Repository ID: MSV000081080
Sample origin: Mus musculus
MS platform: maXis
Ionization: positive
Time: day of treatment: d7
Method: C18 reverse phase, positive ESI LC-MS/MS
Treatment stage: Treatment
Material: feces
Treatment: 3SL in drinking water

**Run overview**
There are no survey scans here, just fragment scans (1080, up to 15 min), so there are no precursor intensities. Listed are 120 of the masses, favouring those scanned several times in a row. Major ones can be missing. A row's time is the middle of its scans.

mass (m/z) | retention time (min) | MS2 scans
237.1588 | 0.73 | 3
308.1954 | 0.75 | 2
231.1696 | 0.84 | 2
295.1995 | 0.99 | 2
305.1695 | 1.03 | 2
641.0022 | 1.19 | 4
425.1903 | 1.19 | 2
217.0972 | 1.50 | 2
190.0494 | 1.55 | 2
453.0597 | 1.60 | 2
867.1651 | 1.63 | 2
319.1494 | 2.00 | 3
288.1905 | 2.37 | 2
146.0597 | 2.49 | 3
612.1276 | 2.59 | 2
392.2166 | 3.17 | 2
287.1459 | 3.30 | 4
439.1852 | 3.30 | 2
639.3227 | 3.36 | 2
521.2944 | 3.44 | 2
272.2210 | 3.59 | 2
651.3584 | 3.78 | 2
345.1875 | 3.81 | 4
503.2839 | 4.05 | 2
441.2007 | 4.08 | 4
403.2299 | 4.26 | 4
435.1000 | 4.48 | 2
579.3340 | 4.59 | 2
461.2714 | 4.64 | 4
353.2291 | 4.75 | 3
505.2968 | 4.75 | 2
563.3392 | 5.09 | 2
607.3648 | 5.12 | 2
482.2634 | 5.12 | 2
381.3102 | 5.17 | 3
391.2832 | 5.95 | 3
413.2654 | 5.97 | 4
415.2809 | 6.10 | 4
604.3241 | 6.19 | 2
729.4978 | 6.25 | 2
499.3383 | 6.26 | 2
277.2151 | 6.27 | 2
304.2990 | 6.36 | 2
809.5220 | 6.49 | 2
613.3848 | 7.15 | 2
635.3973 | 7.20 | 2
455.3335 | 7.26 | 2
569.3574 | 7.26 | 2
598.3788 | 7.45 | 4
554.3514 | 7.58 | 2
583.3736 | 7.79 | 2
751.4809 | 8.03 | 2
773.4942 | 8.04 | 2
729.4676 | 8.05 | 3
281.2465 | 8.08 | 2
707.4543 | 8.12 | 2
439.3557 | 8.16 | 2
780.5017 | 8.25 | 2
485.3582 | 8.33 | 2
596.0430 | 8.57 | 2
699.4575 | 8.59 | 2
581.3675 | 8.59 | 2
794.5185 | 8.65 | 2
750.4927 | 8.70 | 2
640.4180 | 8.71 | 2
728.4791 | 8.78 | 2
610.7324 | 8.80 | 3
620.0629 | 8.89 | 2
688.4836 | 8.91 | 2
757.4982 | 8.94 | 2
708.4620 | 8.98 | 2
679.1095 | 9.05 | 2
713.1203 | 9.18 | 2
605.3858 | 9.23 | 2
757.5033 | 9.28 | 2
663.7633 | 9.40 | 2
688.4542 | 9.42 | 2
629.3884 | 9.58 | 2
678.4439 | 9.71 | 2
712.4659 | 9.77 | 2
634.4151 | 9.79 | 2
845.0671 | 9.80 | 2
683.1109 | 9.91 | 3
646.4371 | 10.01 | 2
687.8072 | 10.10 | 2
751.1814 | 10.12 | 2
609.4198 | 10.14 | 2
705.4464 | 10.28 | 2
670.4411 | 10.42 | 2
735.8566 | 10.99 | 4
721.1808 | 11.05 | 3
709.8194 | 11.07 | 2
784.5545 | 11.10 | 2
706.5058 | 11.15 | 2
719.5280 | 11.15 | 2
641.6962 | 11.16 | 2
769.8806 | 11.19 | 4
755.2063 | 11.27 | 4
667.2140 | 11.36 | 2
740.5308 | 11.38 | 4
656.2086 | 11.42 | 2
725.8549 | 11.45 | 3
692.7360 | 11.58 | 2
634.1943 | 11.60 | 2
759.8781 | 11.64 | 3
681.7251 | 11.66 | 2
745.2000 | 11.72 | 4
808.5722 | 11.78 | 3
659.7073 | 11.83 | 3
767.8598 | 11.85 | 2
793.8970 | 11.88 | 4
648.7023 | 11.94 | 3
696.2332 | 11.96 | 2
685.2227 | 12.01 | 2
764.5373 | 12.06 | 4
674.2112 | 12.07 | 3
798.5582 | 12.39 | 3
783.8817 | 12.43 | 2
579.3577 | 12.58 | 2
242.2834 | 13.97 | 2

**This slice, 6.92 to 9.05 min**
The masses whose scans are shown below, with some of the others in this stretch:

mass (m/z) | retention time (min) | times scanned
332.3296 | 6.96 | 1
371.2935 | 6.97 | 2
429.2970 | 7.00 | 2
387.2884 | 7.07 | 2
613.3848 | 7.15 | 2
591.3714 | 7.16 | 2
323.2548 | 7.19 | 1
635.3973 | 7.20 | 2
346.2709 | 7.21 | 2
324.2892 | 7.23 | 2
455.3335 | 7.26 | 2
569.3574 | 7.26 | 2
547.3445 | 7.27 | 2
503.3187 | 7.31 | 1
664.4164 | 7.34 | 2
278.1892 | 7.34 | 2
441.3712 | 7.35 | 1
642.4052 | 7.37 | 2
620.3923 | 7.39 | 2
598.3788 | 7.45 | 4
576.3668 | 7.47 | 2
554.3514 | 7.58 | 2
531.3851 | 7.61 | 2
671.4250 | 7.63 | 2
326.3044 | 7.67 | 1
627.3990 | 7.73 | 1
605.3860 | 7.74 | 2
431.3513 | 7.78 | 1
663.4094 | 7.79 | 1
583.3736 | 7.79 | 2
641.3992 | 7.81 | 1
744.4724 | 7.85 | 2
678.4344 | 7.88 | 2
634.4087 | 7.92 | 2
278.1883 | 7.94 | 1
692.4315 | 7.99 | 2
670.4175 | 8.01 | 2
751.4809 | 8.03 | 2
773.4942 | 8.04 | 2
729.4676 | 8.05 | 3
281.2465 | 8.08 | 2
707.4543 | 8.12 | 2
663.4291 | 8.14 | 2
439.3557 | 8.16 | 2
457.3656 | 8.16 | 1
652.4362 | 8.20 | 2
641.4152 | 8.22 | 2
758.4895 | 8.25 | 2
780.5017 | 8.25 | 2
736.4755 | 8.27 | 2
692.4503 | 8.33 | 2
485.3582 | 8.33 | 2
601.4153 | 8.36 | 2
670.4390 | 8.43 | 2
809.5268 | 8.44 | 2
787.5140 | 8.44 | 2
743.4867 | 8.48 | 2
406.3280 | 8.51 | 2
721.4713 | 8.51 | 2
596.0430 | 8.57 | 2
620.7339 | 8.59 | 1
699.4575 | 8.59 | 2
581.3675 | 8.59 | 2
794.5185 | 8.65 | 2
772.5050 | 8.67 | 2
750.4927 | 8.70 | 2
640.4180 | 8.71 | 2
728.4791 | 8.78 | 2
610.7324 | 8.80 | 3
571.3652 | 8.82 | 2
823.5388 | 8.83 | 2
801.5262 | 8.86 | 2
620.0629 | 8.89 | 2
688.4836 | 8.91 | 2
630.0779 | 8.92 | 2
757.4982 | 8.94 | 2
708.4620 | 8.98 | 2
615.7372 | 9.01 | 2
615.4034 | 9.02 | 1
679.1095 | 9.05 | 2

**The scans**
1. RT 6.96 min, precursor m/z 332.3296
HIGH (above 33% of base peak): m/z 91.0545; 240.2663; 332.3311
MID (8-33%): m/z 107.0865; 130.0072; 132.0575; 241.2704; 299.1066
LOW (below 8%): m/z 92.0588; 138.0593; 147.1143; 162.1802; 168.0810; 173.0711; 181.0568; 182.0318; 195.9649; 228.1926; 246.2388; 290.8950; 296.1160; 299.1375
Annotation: Best ion formula, uncertain: C23H42N+.

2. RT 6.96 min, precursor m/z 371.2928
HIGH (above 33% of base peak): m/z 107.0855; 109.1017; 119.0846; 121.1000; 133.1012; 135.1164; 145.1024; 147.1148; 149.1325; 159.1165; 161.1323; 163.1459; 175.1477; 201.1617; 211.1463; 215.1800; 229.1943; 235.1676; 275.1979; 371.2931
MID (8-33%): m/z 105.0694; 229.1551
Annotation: The ion is C25H39O2+. Confidence 1.00.
Peak assignments: 371.2931 C25H39O2+ (precursor) | 235.1676 C15H23O2+ loss of C10H16 | 229.1943 C17H25+ loss of C8H14O2 | 215.1800 C16H23+ loss of C9H16O2 | 211.1463 C16H19+ loss of C9H20O2 | 175.1477 C13H19+ loss of C12H20O2 | 161.1323 C12H17+ | 159.1165 C12H15+ | 149.1325 C11H17+ | 145.1024 C11H13+ | 135.1164 C10H15+ | 133.1012 C10H13+ | 121.1000 C9H13+ | 119.0846 C9H11+ | 109.1017 C8H13+ | 107.0855 C8H11+ | 105.0694 C8H9+

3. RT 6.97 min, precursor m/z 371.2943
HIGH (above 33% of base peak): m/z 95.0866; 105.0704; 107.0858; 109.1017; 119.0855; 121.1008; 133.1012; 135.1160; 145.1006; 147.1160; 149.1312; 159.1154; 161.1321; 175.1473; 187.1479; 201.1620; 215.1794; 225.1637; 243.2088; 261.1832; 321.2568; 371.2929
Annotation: The ion is C25H39O2+. Confidence 1.00. Class: Steroids and steroid derivatives.
Peak assignments: 371.2929 C25H39O2+ (precursor) | 321.2568 C24H33+ | 261.1832 C17H25O2+ loss of C8H14 | 243.2088 C18H27+ loss of C7H12O2 | 225.1637 C17H21+ loss of C8H18O2 | 215.1794 C16H23+ loss of C9H16O2 | 201.1620 C15H21+ loss of C10H18O2 | 187.1479 C14H19+ loss of C11H20O2 | 175.1473 C13H19+ loss of C12H20O2 | 161.1321 C12H17+ | 149.1312 C11H17+ | 147.1160 C11H15+ | 145.1006 C11H13+ | 135.1160 C10H15+ | 133.1012 C10H13+ | 121.1008 C9H13+ | 119.0855 C9H11+ | 109.1017 C8H13+ | 107.0858 C8H11+ | 105.0704 C8H9+ | 95.0866 C7H11+

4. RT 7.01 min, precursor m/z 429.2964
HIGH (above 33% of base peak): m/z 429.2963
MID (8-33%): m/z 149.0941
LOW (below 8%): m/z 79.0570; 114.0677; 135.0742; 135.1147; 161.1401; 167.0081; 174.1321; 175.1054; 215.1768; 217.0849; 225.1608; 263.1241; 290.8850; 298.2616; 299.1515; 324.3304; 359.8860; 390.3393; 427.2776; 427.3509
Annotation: Best ion formula, uncertain: C27H41O4+. This scan alone may not settle the call.

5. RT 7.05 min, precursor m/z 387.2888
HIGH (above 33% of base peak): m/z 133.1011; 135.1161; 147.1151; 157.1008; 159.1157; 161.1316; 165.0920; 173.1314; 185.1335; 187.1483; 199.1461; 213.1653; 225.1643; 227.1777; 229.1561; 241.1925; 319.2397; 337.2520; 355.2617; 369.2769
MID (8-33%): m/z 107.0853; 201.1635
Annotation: The ion is C25H39O3+. Confidence 1.00. Class: Steroids and steroid derivatives.
Peak assignments: 369.2769 C25H37O2+ loss of H2O | 355.2617 C24H35O2+ loss of CH4O | 337.2520 C24H33O+ | 319.2397 C24H31+ | 227.1777 C17H23+ loss of C8H16O3 | 225.1643 C17H21+ loss of C8H18O3 | 213.1653 C16H21+ loss of C9H18O3 | 201.1635 C15H21+ loss of C10H18O3 | 187.1483 C14H19+ | 185.1335 C14H17+ | 173.1314 C13H17+ | 165.0920 C10H13O2+ | 161.1316 C12H17+ | 159.1157 C12H15+ | 157.1008 C12H13+ | 135.1161 C10H15+ | 133.1011 C10H13+ | 107.0853 C8H11+

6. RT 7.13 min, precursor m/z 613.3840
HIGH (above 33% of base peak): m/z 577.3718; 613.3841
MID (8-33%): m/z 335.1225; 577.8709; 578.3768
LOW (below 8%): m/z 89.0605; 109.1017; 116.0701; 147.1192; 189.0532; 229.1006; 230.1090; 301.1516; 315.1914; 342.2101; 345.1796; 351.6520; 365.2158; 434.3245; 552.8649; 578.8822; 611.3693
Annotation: Fragments with one fitting formula: 116.0701 C5H10NO2+, 109.1017 C8H13+, 89.0605 C4H9O2+.

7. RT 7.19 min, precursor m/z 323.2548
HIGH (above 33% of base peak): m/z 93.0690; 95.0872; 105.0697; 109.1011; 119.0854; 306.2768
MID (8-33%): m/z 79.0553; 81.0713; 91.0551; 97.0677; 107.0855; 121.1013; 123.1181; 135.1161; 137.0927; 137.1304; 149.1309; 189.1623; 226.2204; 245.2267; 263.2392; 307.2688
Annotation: Fragments with one fitting formula: 123.1181 C9H15+, 121.1013 C9H13+, 119.0854 C9H11+, 109.1011 C8H13+, 107.0855 C8H11+, 105.0697 C8H9+, 91.0551 C7H7+, 79.0553 C6H7+.

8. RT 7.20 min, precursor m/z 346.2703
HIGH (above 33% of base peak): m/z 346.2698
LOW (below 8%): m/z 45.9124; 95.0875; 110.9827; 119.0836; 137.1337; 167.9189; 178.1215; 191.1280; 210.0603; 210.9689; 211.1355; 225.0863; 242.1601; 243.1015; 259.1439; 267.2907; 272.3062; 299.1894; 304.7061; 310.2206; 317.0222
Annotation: Best ion formula, uncertain: C20H37NNaO2+. This scan alone may not settle the call.

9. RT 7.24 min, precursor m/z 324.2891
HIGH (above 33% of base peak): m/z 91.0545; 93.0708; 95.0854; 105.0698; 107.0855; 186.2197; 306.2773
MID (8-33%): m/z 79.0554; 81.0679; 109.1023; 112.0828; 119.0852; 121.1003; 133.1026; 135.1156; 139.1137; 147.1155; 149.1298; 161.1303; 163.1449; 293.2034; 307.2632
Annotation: The ion is C20H38NO2+. Confidence 0.99.
Peak assignments: 307.2632 C20H35O2+ loss of NH3 | 306.2773 C20H36NO+ loss of H2O | 147.1155 C11H15+ | 135.1156 C10H15+ loss of C10H23NO2 | 121.1003 C9H13+ | 119.0852 C9H11+ | 109.1023 C8H13+ | 107.0855 C8H11+ | 105.0698 C8H9+ | 95.0854 C7H11+ | 93.0708 C7H9+ | 91.0545 C7H7+ | 79.0554 C6H7+

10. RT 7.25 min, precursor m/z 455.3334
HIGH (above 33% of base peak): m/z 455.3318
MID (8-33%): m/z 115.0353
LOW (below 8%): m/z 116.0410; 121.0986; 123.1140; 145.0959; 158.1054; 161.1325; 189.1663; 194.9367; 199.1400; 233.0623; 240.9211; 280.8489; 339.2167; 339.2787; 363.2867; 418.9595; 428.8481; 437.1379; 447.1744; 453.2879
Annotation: Fragments with one fitting formula: 161.1325 C12H17+, 145.0959 C6H13N2O2+.

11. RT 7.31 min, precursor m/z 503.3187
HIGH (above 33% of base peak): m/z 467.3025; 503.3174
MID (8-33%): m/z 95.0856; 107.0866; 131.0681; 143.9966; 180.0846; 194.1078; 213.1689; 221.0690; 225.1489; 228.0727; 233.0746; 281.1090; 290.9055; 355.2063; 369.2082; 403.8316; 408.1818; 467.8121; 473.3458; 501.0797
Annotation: Fragments with one fitting formula: 107.0866 C8H11+, 95.0856 C7H11+.

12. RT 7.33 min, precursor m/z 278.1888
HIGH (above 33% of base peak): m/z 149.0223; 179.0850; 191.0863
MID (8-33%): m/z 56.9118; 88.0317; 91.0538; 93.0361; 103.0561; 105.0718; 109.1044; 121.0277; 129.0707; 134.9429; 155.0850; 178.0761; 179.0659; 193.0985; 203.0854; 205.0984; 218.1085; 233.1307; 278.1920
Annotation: Best ion formula, uncertain: C20H24N+. Much of the strong signal is not assigned to this ion.

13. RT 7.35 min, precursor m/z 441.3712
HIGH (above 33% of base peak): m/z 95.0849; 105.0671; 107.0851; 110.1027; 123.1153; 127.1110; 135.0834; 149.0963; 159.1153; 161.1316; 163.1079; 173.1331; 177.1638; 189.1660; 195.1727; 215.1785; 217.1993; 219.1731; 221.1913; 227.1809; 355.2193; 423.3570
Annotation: Best ion formula, uncertain: C30H49O2+.

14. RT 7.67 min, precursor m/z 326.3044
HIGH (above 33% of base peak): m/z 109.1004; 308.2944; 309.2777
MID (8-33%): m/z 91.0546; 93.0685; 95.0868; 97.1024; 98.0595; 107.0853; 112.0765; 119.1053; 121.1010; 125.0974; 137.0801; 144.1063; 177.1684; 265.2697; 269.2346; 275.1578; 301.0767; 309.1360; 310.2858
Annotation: A weak lead: NAE 18:1, C20H39NO2, [M+H]+. Confidence 0.51.
Peak assignments: 309.2777 C20H37O2+ loss of NH3 | 308.2944 C20H38NO+ loss of H2O | 125.0974 C8H13O+ | 121.1010 C9H13+ | 119.1053 C6H15O2+ | 112.0765 C6H10NO+ | 109.1004 C8H13+ | 107.0853 C8H11+ | 98.0595 C5H8NO+ | 97.1024 C7H13+ | 95.0868 C7H11+ | 93.0685 C7H9+ | 91.0546 C7H7+

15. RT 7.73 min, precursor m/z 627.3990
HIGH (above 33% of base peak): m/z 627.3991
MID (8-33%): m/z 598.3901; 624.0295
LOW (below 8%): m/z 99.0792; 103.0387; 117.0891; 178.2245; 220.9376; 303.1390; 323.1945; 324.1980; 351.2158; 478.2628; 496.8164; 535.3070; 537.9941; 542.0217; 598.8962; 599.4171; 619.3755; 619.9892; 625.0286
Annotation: Fragments with one fitting formula: 103.0387 C4H7O3+.

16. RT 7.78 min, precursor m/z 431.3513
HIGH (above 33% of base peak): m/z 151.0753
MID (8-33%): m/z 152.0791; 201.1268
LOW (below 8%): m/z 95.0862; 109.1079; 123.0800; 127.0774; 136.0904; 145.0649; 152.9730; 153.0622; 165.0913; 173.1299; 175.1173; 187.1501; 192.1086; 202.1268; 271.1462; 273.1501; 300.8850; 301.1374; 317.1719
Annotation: Best ion formula, uncertain: C28H47O3+. Confidence 0.85.
Peak assignments: 201.1268 C14H17O+ | 165.0913 C10H13O2+ | 151.0753 C9H11O2+ | 145.0649 C10H9O+ | 123.0800 C8H11O+ | 95.0862 C7H11+

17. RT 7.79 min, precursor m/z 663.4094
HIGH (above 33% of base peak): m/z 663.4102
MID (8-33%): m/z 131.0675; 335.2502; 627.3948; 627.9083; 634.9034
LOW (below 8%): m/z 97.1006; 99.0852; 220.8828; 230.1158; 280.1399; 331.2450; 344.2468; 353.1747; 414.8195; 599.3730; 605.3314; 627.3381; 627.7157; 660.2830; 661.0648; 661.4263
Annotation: Fragments with one fitting formula: 97.1006 C7H13+.

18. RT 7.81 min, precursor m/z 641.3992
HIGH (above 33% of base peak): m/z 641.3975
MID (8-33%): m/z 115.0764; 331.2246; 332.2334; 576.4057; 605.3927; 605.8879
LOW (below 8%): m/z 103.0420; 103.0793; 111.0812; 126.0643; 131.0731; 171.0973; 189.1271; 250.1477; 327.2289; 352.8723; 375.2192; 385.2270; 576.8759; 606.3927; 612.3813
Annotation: Fragments with one fitting formula: 115.0764 C6H11O2+, 111.0812 C7H11O+.

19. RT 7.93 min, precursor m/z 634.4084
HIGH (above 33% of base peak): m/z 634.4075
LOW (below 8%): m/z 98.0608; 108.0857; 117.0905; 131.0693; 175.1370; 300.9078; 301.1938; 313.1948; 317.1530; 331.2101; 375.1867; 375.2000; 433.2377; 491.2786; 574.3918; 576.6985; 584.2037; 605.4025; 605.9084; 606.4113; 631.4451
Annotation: Losses from the precursor: CO to 606.4113. Fragments with one fitting formula: 98.0608 C5H8NO+.

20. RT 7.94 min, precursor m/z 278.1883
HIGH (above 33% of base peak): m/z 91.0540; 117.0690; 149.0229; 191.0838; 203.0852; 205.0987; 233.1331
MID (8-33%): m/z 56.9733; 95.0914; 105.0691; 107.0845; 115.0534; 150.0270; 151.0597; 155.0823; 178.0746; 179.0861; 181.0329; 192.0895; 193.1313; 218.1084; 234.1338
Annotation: The ion is C20H24N+. This scan alone may not settle the call. Much of the strong signal is not assigned to this ion.

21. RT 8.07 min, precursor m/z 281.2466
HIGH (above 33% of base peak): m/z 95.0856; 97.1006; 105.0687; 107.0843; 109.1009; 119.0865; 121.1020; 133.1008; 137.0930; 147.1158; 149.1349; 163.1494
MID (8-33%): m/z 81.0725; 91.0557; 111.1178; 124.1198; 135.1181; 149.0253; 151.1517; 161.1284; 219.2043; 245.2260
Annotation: The ion is C18H33O2+. Confidence 1.00. Class: Fatty Acyls.
Peak assignments: 245.2260 C18H29+ loss of 2 H2O | 163.1494 C12H19+ loss of C6H14O2 | 147.1158 C11H15+ | 133.1008 C10H13+ | 121.1020 C9H13+ loss of C9H20O2 | 119.0865 C9H11+ | 111.1178 C8H15+ loss of C10H18O2 | 109.1009 C8H13+ loss of C10H20O2 | 107.0843 C8H11+ loss of C10H22O2 | 105.0687 C8H9+ | 97.1006 C7H13+ loss of C11H20O2 | 95.0856 C7H11+ loss of C11H22O2

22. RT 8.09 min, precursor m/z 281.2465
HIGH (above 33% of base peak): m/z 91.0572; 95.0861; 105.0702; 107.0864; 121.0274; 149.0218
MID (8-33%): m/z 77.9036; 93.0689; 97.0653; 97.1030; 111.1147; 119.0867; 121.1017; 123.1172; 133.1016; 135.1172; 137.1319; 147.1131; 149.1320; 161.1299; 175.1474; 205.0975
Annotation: The ion is C18H33O2+. Much of the strong signal is not assigned to this ion.

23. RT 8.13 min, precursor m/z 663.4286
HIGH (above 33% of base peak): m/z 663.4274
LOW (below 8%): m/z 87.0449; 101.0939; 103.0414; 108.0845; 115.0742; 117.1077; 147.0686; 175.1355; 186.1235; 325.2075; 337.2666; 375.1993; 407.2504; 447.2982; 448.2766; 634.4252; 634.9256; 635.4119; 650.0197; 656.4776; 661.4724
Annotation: Fragments with one fitting formula: 87.0449 C4H7O2+.

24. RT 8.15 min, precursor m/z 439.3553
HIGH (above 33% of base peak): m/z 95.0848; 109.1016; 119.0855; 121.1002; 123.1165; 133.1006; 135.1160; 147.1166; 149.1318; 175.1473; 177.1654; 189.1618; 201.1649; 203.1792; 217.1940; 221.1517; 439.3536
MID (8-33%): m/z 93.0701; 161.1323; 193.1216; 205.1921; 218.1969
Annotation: The ion is C30H47O2+. Confidence 0.98. Class: Prenol lipids.
Peak assignments: 439.3536 C30H47O2+ (precursor) | 221.1517 C14H21O2+ | 217.1940 C16H25+ | 203.1792 C15H23+ | 201.1649 C15H21+ | 193.1216 C12H17O2+ | 175.1473 C13H19+ | 161.1323 C12H17+ | 149.1318 C11H17+ | 147.1166 C11H15+ | 135.1160 C10H15+ | 133.1006 C10H13+ | 123.1165 C9H15+ | 121.1002 C9H13+ | 119.0855 C9H11+ | 109.1016 C8H13+ | 95.0848 C7H11+ | 93.0701 C7H9+

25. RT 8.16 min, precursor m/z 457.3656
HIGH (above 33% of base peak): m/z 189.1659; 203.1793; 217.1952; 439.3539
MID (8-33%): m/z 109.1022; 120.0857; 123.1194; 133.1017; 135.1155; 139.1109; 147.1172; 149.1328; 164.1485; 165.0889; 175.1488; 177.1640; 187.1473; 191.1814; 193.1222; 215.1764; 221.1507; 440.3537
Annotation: The ion is C30H49O3+. Confidence 0.96.
Peak assignments: 439.3539 C30H47O2+ loss of H2O | 217.1952 C16H25+ | 203.1793 C15H23+ | 193.1222 C12H17O2+ | 187.1473 C14H19+ | 177.1640 C13H21+ | 175.1488 C13H19+ | 149.1328 C11H17+ | 147.1172 C11H15+ | 139.1109 C9H15O+ | 135.1155 C10H15+ | 133.1017 C10H13+ | 109.1022 C8H13+

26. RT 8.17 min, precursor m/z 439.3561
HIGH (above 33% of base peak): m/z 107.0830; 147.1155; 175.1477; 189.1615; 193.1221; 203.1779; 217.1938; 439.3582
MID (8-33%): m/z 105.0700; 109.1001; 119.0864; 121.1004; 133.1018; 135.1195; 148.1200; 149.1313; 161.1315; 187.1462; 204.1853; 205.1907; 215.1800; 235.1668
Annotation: The ion is C30H47O2+. Confidence 0.99.
Peak assignments: 439.3582 C30H47O2+ (precursor) | 217.1938 C16H25+ | 215.1800 C16H23+ | 203.1779 C15H23+ | 193.1221 C12H17O2+ | 175.1477 C13H19+ | 161.1315 C12H17+ | 149.1313 C11H17+ | 147.1155 C11H15+ | 133.1018 C10H13+ | 121.1004 C9H13+ | 119.0864 C9H11+ | 109.1001 C8H13+ | 105.0700 C8H9+

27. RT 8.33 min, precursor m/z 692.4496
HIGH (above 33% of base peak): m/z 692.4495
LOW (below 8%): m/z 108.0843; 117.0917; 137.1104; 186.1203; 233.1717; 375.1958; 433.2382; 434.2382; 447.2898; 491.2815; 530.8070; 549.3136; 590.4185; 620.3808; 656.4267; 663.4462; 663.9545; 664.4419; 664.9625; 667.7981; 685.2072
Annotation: Losses from the precursor: 2 H2O to 656.4267.

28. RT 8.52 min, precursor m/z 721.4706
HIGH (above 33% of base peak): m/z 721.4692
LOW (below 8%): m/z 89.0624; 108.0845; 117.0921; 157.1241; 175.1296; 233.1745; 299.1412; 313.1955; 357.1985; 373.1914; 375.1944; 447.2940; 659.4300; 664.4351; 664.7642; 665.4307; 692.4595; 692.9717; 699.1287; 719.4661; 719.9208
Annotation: Fragments with one fitting formula: 117.0921 C6H13O2+.

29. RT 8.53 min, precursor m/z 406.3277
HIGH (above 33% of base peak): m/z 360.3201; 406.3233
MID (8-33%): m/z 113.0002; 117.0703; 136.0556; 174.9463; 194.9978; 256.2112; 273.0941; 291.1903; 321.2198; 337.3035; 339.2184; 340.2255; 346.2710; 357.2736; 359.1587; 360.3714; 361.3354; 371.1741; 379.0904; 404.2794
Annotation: Best ion formula, uncertain: C23H45NNaO3+. Another ion of the same compound would help confirm this.

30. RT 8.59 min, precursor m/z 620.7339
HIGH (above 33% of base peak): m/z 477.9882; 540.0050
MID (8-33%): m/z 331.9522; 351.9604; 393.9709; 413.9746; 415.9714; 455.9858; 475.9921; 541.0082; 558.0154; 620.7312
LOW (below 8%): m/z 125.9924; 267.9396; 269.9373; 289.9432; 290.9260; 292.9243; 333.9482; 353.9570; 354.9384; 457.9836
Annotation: Reads as inorganic or metal-containing ion. This scan alone may not settle the call. Confidence 0.76.

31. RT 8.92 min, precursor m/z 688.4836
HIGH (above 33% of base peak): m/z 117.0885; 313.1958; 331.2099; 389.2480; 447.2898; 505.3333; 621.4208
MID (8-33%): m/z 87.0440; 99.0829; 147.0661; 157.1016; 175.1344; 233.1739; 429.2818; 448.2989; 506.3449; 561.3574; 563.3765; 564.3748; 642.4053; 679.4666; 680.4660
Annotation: Fragments with one fitting formula: 157.1016 C12H13+, 87.0440 C4H7O2+.

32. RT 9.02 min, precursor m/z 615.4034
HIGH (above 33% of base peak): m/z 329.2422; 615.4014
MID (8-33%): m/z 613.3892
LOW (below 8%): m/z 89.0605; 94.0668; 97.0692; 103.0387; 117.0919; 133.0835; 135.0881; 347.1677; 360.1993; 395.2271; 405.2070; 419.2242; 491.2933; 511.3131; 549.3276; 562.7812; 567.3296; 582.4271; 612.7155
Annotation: Fragments with one fitting formula: 117.0919 C6H13O2+, 103.0387 C4H7O3+, 89.0605 C4H9O2+.

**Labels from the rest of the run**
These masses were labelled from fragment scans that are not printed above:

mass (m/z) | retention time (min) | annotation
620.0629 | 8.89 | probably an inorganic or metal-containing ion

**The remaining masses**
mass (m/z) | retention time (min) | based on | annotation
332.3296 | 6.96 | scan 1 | tentatively C23H42N+
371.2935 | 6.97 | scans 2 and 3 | C25H39O2+
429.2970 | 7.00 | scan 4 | tentatively C27H41O4+
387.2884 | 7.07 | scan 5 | C25H39O3+
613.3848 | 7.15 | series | likely a PEG-type polymer or detergent, in a series with steps of C2H4O
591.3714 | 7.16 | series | likely a PEG-type polymer or detergent, in a series with steps of C2H4O
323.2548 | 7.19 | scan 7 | unknown
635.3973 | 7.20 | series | likely a PEG-type polymer or detergent, in a series with steps of C2H4O
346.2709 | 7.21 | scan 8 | tentatively C20H37NNaO2+
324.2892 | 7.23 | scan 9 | C20H38NO2+
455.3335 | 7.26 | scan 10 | unknown
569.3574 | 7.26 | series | likely a PEG-type polymer or detergent, in a series with steps of C2H4O
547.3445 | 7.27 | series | likely a PEG-type polymer or detergent, in a series with steps of C2H4O
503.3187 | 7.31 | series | likely a PEG-type polymer or detergent, in a series with steps of C2H4O
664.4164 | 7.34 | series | likely a PEG-type polymer or detergent, in a series with steps of C2H4O
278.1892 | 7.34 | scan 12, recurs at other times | tentatively C20H24N+ (the spectrum may be mixed) (perhaps background, or a peak's tail)
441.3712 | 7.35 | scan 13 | tentatively C30H49O2+
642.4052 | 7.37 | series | likely a PEG-type polymer or detergent, in a series with steps of C2H4O
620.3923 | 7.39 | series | likely a PEG-type polymer or detergent, in a series with steps of C2H4O
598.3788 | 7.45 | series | likely a PEG-type polymer or detergent, in a series with steps of C2H4O
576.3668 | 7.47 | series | likely a PEG-type polymer or detergent, in a series with steps of C2H4O
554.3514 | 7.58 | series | likely a PEG-type polymer or detergent, in a series with steps of C2H4O
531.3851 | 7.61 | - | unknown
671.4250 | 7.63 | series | likely a PEG-type polymer or detergent, in a series with steps of C2H4O
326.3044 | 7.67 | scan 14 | tentatively NAE 18:1, C20H39NO2 [M+H]+
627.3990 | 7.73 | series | likely a PEG-type polymer or detergent, in a series with steps of C2H4O
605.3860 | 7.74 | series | likely a PEG-type polymer or detergent, in a series with steps of C2H4O
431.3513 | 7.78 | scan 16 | tentatively C28H47O3+
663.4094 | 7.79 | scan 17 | unknown
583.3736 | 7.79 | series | likely a PEG-type polymer or detergent, in a series with steps of C2H4O
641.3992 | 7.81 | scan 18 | unknown
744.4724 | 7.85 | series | likely a PEG-type polymer or detergent, in a series with steps of C2H4O
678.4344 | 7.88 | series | likely a PEG-type polymer or detergent, in a series with steps of C2H4O
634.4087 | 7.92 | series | likely a PEG-type polymer or detergent, in a series with steps of C2H4O
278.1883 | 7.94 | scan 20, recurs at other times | probably C20H24N+ (the spectrum may be mixed) (perhaps background, or a peak's tail)
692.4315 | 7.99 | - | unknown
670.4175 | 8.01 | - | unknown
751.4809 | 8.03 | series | likely a PEG-type polymer or detergent, in a series with steps of C2H4O
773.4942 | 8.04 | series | likely a PEG-type polymer or detergent, in a series with steps of C2H4O
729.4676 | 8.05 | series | likely a PEG-type polymer or detergent, in a series with steps of C2H4O
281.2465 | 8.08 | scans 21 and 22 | C18H33O2+
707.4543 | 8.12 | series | likely a PEG-type polymer or detergent, in a series with steps of C2H4O
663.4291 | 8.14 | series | likely a PEG-type polymer or detergent, in a series with steps of C2H4O
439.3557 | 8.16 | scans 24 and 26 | C30H47O2+
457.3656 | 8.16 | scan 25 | C30H49O3+
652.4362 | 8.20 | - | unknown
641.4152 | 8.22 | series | likely a PEG-type polymer or detergent, in a series with steps of C2H4O
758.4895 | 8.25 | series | likely a PEG-type polymer or detergent, in a series with steps of C2H4O
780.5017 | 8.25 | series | likely a PEG-type polymer or detergent, in a series with steps of C2H4O
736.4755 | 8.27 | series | likely a PEG-type polymer or detergent, in a series with steps of C2H4O
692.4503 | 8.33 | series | likely a PEG-type polymer or detergent, in a series with steps of C2H4O
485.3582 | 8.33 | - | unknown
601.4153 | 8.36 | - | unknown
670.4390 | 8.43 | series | likely a PEG-type polymer or detergent, in a series with steps of C2H4O
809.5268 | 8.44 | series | likely a PEG-type polymer or detergent, in a series with steps of C2H4O
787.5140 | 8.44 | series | likely a PEG-type polymer or detergent, in a series with steps of C2H4O
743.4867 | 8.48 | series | likely a PEG-type polymer or detergent, in a series with steps of C2H4O
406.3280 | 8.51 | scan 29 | tentatively C23H45NNaO3+
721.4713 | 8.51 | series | likely a PEG-type polymer or detergent, in a series with steps of C2H4O
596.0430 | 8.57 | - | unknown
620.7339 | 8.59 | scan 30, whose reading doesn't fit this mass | unknown
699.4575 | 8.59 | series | likely a PEG-type polymer or detergent, in a series with steps of C2H4O
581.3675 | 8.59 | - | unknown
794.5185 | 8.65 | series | likely a PEG-type polymer or detergent, in a series with steps of C2H4O
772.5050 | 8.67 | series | likely a PEG-type polymer or detergent, in a series with steps of C2H4O
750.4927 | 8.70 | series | likely a PEG-type polymer or detergent, in a series with steps of C2H4O
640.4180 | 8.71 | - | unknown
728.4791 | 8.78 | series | likely a PEG-type polymer or detergent, in a series with steps of C2H4O
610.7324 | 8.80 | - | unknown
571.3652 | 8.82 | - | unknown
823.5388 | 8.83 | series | likely a PEG-type polymer or detergent, in a series with steps of C2H4O
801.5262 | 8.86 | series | likely a PEG-type polymer or detergent, in a series with steps of C2H4O
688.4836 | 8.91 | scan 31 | unknown
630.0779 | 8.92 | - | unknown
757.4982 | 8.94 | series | likely a PEG-type polymer or detergent, in a series with steps of C2H4O
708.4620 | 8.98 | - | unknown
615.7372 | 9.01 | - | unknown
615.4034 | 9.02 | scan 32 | unknown
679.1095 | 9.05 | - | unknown